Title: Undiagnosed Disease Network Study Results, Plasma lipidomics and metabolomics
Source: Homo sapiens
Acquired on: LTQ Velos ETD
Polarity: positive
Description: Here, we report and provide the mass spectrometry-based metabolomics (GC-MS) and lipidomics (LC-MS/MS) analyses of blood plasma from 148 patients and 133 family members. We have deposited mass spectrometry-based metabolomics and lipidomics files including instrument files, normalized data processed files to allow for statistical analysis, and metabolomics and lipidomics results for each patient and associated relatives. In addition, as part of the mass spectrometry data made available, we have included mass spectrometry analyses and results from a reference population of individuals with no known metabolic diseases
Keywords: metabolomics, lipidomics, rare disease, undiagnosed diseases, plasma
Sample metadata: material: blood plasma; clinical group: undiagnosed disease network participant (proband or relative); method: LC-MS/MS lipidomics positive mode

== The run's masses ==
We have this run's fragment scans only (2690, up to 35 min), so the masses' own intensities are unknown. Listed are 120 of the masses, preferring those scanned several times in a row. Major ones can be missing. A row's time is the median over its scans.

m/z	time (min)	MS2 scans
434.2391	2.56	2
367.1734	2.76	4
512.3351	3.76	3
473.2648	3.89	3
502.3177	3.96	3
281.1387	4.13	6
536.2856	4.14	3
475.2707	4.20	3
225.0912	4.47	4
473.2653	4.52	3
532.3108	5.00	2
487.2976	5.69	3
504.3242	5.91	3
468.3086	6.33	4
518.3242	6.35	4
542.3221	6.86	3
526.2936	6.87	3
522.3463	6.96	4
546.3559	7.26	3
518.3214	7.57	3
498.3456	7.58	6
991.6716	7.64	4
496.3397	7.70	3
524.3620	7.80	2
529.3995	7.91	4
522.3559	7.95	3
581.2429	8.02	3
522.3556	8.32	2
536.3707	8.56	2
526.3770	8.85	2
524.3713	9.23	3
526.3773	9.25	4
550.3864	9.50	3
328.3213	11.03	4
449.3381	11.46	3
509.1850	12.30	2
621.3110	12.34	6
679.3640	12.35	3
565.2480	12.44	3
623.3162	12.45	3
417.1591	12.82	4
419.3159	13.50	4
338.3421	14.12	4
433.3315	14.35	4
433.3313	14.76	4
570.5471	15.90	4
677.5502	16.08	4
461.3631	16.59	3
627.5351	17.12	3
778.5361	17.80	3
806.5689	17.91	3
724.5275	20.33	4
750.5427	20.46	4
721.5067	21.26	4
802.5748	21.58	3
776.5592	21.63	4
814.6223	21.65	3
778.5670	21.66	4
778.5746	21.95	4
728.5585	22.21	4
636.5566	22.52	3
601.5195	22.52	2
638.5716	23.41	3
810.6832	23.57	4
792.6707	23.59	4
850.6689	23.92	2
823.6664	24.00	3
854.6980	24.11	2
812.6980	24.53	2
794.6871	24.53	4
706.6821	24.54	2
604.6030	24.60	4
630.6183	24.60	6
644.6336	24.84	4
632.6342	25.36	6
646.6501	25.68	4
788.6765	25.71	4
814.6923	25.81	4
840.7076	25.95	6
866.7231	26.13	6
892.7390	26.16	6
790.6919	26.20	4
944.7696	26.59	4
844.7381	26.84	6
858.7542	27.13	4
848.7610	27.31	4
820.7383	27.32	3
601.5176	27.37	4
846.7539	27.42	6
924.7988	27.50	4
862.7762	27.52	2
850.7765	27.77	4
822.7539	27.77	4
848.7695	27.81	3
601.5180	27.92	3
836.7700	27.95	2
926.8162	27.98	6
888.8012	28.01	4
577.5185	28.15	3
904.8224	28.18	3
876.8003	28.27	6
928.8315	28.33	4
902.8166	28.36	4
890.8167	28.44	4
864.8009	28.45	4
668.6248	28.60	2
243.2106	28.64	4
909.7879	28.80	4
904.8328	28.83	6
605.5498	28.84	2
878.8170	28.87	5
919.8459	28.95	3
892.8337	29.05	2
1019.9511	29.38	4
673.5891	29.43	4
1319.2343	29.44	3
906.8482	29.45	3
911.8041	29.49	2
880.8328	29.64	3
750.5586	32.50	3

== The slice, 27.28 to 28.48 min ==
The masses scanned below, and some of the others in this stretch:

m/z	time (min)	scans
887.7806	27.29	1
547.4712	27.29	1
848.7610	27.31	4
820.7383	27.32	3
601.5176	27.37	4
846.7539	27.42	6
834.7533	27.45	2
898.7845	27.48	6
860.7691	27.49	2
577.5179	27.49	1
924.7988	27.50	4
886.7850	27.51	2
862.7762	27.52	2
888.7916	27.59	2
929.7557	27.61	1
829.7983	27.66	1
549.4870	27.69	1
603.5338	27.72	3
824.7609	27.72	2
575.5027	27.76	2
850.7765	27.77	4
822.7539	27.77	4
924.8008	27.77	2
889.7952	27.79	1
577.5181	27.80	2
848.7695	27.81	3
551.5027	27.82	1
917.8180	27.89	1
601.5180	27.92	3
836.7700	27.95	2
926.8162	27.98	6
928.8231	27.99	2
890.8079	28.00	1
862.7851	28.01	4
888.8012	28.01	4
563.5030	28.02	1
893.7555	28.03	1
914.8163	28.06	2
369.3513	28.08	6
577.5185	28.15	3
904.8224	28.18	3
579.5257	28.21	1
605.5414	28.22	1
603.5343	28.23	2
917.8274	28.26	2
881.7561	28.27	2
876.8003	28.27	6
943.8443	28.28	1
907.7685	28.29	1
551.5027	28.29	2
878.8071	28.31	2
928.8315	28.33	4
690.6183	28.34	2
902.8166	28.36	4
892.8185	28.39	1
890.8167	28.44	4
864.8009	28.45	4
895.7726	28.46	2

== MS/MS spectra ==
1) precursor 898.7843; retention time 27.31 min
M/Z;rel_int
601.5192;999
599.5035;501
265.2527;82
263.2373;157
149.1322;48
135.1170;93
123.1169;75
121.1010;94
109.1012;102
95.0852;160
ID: triacylglycerol; TG 54:5; C57H100O6; [M+NH4]+. Only the total of carbons and double bonds is known.
Fragment ions: 95.0852 = C7H11+; 109.1012 = C8H13+; 121.1010 = C9H13+; 123.1169 = C9H15+; 135.1170 = C10H15+; 149.1322 = C11H17+; 263.2373 = C18H31O+; 265.2527 = C18H33O+; 599.5035 = C39H67O4+; 601.5192 = C39H69O4+

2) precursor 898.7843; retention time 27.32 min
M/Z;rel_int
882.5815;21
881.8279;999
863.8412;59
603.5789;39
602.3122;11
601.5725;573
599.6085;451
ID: Composition C57H104NO6+; not identified further. This scan alone may not settle the call.

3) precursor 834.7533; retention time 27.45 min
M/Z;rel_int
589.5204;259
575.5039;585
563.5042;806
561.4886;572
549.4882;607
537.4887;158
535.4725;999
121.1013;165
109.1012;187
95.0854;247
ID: [M+NH4]+ of TG 49:2, C52H96O6 (rule-based lipid annotation).
Fragment ions: 95.0854 = C7H11+; 109.1012 = C8H13+; 121.1013 = C9H13+; 535.4725 = C34H63O4+; 537.4887 = C34H65O4+; 549.4882 = C35H65O4+; 561.4886 = C36H65O4+; 563.5042 = C36H67O4+; 575.5039 = C37H67O4+; 589.5204 = C38H69O4+

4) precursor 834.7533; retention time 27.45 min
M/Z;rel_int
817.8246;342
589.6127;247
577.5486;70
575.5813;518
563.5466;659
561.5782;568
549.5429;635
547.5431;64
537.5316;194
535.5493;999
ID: Composition C52H100NO6+; not identified further. This scan alone may not settle the call.

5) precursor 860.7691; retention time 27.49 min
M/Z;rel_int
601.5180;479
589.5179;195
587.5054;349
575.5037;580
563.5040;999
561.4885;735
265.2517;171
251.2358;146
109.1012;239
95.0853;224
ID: Level 3: TG 51:3 | C54H98O6 | [M+NH4]+.
Fragment ions: 95.0853 = C7H11+; 109.1012 = C8H13+; 561.4885 = C36H65O4+; 563.5040 = C36H67O4+; 575.5037 = C37H67O4+; 587.5054 = C38H67O4+; 589.5179 = C38H69O4+; 601.5180 = C39H69O4+

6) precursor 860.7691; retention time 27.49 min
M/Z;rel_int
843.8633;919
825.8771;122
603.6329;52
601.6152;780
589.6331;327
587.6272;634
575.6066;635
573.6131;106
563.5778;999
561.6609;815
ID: Tentative composition C54H102NO6+. This scan alone may not settle the call.

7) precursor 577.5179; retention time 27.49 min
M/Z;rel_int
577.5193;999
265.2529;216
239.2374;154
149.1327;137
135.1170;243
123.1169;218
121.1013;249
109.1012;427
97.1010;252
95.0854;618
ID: Composition C37H69O4+; not identified further. Likely class: Glycerolipids.
Fragment ions: 95.0854 = C7H11+; 97.1010 = C7H13+; 109.1012 = C8H13+; 121.1013 = C9H13+; 123.1169 = C9H15+; 135.1170 = C10H15+; 149.1327 = C11H17+; 239.2374 = C16H31O+; 265.2529 = C18H33O+; 577.5193 = C37H69O4+ precursor

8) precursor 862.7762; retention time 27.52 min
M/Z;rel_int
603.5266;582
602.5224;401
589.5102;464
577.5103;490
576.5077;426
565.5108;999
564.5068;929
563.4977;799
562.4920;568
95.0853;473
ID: Tentative composition C54H102NO6+. What was isolated is the M+2 isotope of that ion.

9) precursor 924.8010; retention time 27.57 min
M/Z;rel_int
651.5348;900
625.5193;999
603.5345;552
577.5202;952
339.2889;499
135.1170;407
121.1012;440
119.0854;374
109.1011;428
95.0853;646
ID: triacylglycerol; TG 56:6; C59H102O6; [M+NH4]+.
Fragment ions: 95.0853 = C7H11+; 109.1011 = C8H13+; 119.0854 = C9H11+; 121.1012 = C9H13+; 135.1170 = C10H15+; 339.2889 = C21H39O3+; 577.5202 = C37H69O4+; 603.5345 = C39H71O4+; 625.5193 = C41H69O4+; 651.5348 = C43H71O4+

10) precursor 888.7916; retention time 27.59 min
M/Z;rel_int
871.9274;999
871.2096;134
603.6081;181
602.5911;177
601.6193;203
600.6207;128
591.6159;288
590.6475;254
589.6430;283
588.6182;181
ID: Tentative composition C56H104NO6+. What was isolated is the M+2 isotope of that ion.

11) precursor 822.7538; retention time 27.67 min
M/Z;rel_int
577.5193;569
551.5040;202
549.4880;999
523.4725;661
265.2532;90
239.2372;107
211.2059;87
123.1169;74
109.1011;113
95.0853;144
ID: [M+NH4]+ of TG 48:1, C51H96O6 (rule-based lipid annotation). Sum composition; the individual chains are not resolved.
Fragment ions: 95.0853 = C7H11+; 109.1011 = C8H13+; 123.1169 = C9H15+; 211.2059 = C14H27O+; 239.2372 = C16H31O+; 265.2532 = C18H33O+; 523.4725 = C33H63O4+; 549.4880 = C35H65O4+; 551.5040 = C35H67O4+; 577.5193 = C37H69O4+

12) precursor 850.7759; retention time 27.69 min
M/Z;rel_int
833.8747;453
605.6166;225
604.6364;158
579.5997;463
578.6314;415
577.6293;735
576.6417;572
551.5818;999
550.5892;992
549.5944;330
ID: Tentative composition C53H102NO6+. What was isolated is the M+2 isotope of that ion.

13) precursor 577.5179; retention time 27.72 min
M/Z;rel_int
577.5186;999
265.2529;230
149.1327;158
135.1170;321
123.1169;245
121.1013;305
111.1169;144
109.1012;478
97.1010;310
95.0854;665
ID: Composition C37H69O4+; not identified further. Likely class: Glycerolipids.
Fragment ions: 95.0854 = C7H11+; 97.1010 = C7H13+; 109.1012 = C8H13+; 111.1169 = C8H15+; 121.1013 = C9H13+; 123.1169 = C9H15+; 135.1170 = C10H15+; 149.1327 = C11H17+; 265.2529 = C18H33O+; 577.5186 = C37H69O4+ precursor

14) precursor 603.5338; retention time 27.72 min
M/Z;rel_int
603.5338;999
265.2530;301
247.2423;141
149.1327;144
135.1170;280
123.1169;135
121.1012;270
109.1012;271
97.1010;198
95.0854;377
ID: Composition C39H71O4+; not identified further. Likely class: Glycerolipids.
Fragment ions: 95.0854 = C7H11+; 97.1010 = C7H13+; 109.1012 = C8H13+; 121.1012 = C9H13+; 123.1169 = C9H15+; 135.1170 = C10H15+; 149.1327 = C11H17+; 247.2423 = C18H31+; 265.2530 = C18H33O+; 603.5338 = C39H71O4+ precursor

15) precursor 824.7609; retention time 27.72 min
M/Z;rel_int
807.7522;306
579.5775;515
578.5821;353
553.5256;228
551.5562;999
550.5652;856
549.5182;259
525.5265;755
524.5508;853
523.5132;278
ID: Tentative composition C51H100NO6+. What was isolated is the M+2 isotope of that ion.

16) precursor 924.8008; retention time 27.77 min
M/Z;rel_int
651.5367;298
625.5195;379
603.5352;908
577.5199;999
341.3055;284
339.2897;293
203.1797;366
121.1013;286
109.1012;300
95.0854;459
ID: triacylglycerol; TG 56:6; C59H102O6; [M+NH4]+.
Fragment ions: 95.0854 = C7H11+; 109.1012 = C8H13+; 121.1013 = C9H13+; 203.1797 = C15H23+; 339.2897 = C21H39O3+; 341.3055 = C21H41O3+; 577.5199 = C37H69O4+; 603.5352 = C39H71O4+; 625.5195 = C41H69O4+; 651.5367 = C43H71O4+

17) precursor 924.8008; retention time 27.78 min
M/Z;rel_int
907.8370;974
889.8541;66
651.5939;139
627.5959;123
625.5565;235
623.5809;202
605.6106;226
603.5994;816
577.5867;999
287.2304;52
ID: Tentative composition C59H106NO6+.

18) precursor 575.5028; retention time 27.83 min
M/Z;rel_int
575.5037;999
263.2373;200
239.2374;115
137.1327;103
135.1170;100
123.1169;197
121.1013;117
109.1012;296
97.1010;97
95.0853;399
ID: Composition C37H67O4+; not identified further. Likely class: Glycerolipids.
Fragment ions: 95.0853 = C7H11+; 97.1010 = C7H13+; 109.1012 = C8H13+; 121.1013 = C9H13+; 123.1169 = C9H15+; 135.1170 = C10H15+; 137.1327 = C10H17+; 239.2374 = C16H31O+; 263.2373 = C18H31O+; 575.5037 = C37H67O4+ precursor

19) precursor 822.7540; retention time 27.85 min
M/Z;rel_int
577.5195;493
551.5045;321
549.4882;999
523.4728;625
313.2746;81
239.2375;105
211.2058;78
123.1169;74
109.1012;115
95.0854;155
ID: Lipid: TG 48:1 (C51H96O6, [M+NH4]+).
Fragment ions: 95.0854 = C7H11+; 109.1012 = C8H13+; 123.1169 = C9H15+; 211.2058 = C14H27O+; 239.2375 = C16H31O+; 313.2746 = C19H37O3+; 523.4728 = C33H63O4+; 549.4882 = C35H65O4+; 551.5045 = C35H67O4+; 577.5195 = C37H69O4+

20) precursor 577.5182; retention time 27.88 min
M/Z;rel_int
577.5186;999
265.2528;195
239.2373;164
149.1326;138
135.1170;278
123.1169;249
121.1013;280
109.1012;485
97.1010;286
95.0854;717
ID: Composition C37H69O4+; not identified further. Likely class: Glycerolipids.
Fragment ions: 95.0854 = C7H11+; 97.1010 = C7H13+; 109.1012 = C8H13+; 121.1013 = C9H13+; 123.1169 = C9H15+; 135.1170 = C10H15+; 149.1326 = C11H17+; 239.2373 = C16H31O+; 265.2528 = C18H33O+; 577.5186 = C37H69O4+ precursor

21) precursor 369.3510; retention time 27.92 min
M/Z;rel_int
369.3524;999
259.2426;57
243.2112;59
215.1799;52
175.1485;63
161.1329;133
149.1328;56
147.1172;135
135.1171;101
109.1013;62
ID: Composition C27H45+; not identified further.
Fragment ions: 109.1013 = C8H13+; 135.1171 = C10H15+; 147.1172 = C11H15+; 149.1328 = C11H17+; 161.1329 = C12H17+; 175.1485 = C13H19+; 215.1799 = C16H23+; 243.2112 = C18H27+; 259.2426 = C19H31+; 369.3524 = C27H45+ precursor

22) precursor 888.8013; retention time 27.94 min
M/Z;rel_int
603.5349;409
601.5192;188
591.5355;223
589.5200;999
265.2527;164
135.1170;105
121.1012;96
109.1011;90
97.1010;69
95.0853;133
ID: [M+NH4]+ of TG 53:3, C56H102O6 (rule-based lipid annotation).
Fragment ions: 95.0853 = C7H11+; 97.1010 = C7H13+; 109.1011 = C8H13+; 121.1012 = C9H13+; 135.1170 = C10H15+; 265.2527 = C18H33O+; 589.5200 = C38H69O4+; 591.5355 = C38H71O4+; 601.5192 = C39H69O4+; 603.5349 = C39H71O4+

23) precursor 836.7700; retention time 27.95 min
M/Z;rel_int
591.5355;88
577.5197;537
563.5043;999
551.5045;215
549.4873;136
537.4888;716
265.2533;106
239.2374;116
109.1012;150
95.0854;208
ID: Lipid: TG 49:1 (C52H98O6, [M+NH4]+).
Fragment ions: 95.0854 = C7H11+; 109.1012 = C8H13+; 239.2374 = C16H31O+; 265.2533 = C18H33O+; 537.4888 = C34H65O4+; 549.4873 = C35H65O4+; 551.5045 = C35H67O4+; 563.5043 = C36H67O4+; 577.5197 = C37H69O4+; 591.5355 = C38H71O4+

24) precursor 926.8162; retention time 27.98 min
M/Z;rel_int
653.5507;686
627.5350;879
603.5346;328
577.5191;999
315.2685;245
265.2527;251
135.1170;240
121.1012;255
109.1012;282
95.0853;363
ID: triacylglycerol; TG 56:5; C59H104O6; [M+NH4]+. Sum composition; the individual chains are not resolved.
Fragment ions: 95.0853 = C7H11+; 109.1012 = C8H13+; 121.1012 = C9H13+; 135.1170 = C10H15+; 265.2527 = C18H33O+; 315.2685 = C22H35O+; 577.5191 = C37H69O4+; 603.5346 = C39H71O4+; 627.5350 = C41H71O4+; 653.5507 = C43H73O4+

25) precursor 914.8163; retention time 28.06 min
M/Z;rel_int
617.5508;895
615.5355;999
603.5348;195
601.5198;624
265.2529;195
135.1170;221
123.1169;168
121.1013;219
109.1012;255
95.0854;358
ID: triacylglycerol; TG 55:4; C58H104O6; [M+NH4]+.
Fragment ions: 95.0854 = C7H11+; 109.1012 = C8H13+; 121.1013 = C9H13+; 123.1169 = C9H15+; 135.1170 = C10H15+; 265.2529 = C18H33O+; 601.5198 = C39H69O4+; 603.5348 = C39H71O4+; 615.5355 = C40H71O4+; 617.5508 = C40H73O4+

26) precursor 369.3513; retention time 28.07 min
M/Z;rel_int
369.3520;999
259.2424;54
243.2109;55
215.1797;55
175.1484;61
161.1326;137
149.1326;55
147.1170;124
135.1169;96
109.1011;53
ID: Composition C27H45+; not identified further.
Fragment ions: 109.1011 = C8H13+; 135.1169 = C10H15+; 147.1170 = C11H15+; 149.1326 = C11H17+; 161.1326 = C12H17+; 175.1484 = C13H19+; 215.1797 = C16H23+; 243.2109 = C18H27+; 259.2424 = C19H31+; 369.3520 = C27H45+ precursor

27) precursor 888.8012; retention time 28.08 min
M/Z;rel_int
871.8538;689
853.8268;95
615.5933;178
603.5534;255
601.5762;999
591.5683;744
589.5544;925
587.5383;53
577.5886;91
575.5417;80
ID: Likely formula C56H102O6 ([M+NH4]+, ion C56H106NO6+).
Fragment ions: 575.5417 = C38H71O3+; 587.5383 = C39H71O3+; 589.5544 = C39H73O3+; 601.5762 = C37H77O5+; 615.5933 = C38H79O5+

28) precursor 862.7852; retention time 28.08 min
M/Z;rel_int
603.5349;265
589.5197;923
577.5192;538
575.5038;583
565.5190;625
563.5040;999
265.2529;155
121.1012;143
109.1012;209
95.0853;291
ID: Level 3: TG 51:2 | C54H100O6 | [M+NH4]+.
Fragment ions: 95.0853 = C7H11+; 109.1012 = C8H13+; 121.1012 = C9H13+; 265.2529 = C18H33O+; 563.5040 = C36H67O4+; 565.5190 = C36H69O4+; 575.5038 = C37H67O4+; 577.5192 = C37H69O4+; 589.5197 = C38H69O4+; 603.5349 = C39H71O4+

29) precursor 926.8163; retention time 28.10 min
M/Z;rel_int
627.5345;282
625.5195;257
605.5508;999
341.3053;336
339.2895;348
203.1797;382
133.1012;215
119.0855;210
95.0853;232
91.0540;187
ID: triacylglycerol; TG 56:5; C59H104O6; [M+NH4]+.
Fragment ions: 91.0540 = C7H7+; 95.0853 = C7H11+; 119.0855 = C9H11+; 133.1012 = C10H13+; 203.1797 = C15H23+; 339.2895 = C21H39O3+; 341.3053 = C21H41O3+; 605.5508 = C39H73O4+; 625.5195 = C41H69O4+; 627.5345 = C41H71O4+

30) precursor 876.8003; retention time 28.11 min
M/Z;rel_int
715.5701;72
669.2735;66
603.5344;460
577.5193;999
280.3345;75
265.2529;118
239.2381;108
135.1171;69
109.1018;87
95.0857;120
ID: Level 3: TG 52:2 | C55H102O6 | [M+NH4]+.
Fragment ions: 95.0857 = C7H11+; 109.1018 = C8H13+; 135.1171 = C10H15+; 265.2529 = C18H33O+; 577.5193 = C37H69O4+; 603.5344 = C39H71O4+

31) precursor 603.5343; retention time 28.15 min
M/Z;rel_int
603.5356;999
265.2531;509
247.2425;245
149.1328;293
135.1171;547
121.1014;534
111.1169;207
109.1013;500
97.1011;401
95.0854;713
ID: Composition C39H71O4+; not identified further. Likely class: Glycerolipids.
Fragment ions: 95.0854 = C7H11+; 97.1011 = C7H13+; 109.1013 = C8H13+; 111.1169 = C8H15+; 121.1014 = C9H13+; 135.1171 = C10H15+; 149.1328 = C11H17+; 247.2425 = C18H31+; 265.2531 = C18H33O+; 603.5356 = C39H71O4+ precursor

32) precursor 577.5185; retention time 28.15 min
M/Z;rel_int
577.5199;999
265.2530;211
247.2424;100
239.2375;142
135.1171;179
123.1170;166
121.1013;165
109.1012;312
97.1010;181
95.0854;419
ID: Composition C37H69O4+; not identified further. Likely class: Glycerolipids.
Fragment ions: 95.0854 = C7H11+; 97.1010 = C7H13+; 109.1012 = C8H13+; 121.1013 = C9H13+; 123.1170 = C9H15+; 135.1171 = C10H15+; 239.2375 = C16H31O+; 247.2424 = C18H31+; 265.2530 = C18H33O+; 577.5199 = C37H69O4+ precursor

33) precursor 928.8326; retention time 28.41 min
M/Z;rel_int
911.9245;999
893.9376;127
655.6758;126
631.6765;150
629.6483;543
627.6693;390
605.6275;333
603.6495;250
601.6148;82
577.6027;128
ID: Composition C59H110NO6+; not identified further.

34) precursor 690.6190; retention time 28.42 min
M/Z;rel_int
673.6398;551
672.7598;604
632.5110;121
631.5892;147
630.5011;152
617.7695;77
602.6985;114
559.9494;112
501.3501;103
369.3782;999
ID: Tentative composition C47H80NO2+. This scan alone may not settle the call.

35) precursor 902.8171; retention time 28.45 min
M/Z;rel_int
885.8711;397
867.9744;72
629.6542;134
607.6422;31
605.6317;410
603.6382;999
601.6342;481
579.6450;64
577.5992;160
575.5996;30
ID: Composition C57H108NO6+; not identified further. This scan alone may not settle the call.

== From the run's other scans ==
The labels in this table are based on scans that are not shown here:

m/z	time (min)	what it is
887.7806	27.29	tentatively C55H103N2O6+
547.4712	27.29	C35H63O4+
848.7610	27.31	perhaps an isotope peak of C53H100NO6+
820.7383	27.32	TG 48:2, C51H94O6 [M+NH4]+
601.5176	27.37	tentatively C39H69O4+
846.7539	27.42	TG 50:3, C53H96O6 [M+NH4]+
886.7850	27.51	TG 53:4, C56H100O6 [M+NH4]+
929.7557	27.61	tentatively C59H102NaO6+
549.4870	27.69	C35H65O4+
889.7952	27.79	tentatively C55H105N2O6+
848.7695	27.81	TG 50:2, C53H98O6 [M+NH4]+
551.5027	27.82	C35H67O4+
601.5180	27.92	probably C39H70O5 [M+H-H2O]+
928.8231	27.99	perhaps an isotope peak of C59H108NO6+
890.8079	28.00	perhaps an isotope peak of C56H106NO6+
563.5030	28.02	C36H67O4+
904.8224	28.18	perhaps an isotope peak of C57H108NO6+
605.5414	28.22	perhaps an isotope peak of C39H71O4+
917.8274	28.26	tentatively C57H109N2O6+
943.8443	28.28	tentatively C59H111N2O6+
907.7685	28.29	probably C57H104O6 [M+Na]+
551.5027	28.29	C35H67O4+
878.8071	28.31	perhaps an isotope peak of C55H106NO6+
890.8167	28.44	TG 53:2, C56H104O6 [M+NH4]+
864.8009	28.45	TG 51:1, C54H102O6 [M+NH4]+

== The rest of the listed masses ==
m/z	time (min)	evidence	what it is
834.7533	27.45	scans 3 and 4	TG 49:2, C52H96O6 [M+NH4]+
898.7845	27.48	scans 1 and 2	TG 54:5, C57H100O6 [M+NH4]+
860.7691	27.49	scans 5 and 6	TG 51:3, C54H98O6 [M+NH4]+
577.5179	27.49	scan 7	C37H69O4+
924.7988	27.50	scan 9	TG 56:6, C59H102O6 [M+NH4]+
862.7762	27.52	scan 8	perhaps an isotope peak of C54H102NO6+
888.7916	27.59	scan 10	perhaps an isotope peak of C56H104NO6+
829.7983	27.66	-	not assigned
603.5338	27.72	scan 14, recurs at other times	C39H71O4+ (perhaps background, or a peak's tail)
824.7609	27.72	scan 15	perhaps an isotope peak of C51H100NO6+
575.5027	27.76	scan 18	C37H67O4+
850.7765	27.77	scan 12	perhaps an isotope peak of C53H102NO6+
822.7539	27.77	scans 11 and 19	TG 48:1, C51H96O6 [M+NH4]+
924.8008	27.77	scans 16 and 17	TG 56:6, C59H102O6 [M+NH4]+
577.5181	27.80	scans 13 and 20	C37H69O4+
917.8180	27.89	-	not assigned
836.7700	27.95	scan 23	TG 49:1, C52H98O6 [M+NH4]+
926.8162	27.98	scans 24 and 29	TG 56:5, C59H104O6 [M+NH4]+
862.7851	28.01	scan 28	TG 51:2, C54H100O6 [M+NH4]+
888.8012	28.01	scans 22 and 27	TG 53:3, C56H102O6 [M+NH4]+
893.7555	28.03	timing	probably [M+Na]+ of the molecule that gives 888.8012 (TG 53:3)
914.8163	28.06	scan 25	TG 55:4, C58H104O6 [M+NH4]+
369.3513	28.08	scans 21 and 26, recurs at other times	C27H45+ (perhaps background, or a peak's tail)
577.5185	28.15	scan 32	C37H69O4+
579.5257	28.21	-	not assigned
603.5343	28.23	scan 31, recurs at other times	C39H71O4+ (perhaps background, or a peak's tail)
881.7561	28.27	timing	probably [M+Na]+ of the molecule that gives 876.8003 (TG 52:2)
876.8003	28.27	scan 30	TG 52:2, C55H102O6 [M+NH4]+
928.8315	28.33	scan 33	probably C59H110NO6+
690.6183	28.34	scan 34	tentatively C47H80NO2+
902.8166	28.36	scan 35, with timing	probably [M+NH4]+ of the molecule that gives 907.7685 (C57H104O6)
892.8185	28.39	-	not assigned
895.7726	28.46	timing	probably [M+Na]+ of the molecule that gives 890.8167 (TG 53:2)

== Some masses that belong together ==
- At 28.01 min, 2 masses probably come from one molecule, TG 53:3 (C56H102O6): 888.8012 [M+NH4]+ and 893.7555 [M+Na]+.
- At 28.27 min, 2 masses probably come from one molecule, TG 52:2 (C55H102O6): 876.8003 [M+NH4]+ and 881.7561 [M+Na]+.
- At 28.29 min, 2 masses probably come from one molecule, C57H104O6: 907.7685 [M+Na]+ and 902.8166 [M+NH4]+.
- At 28.44 min, 2 masses probably come from one molecule, TG 53:2 (C56H104O6): 890.8167 [M+NH4]+ and 895.7726 [M+Na]+.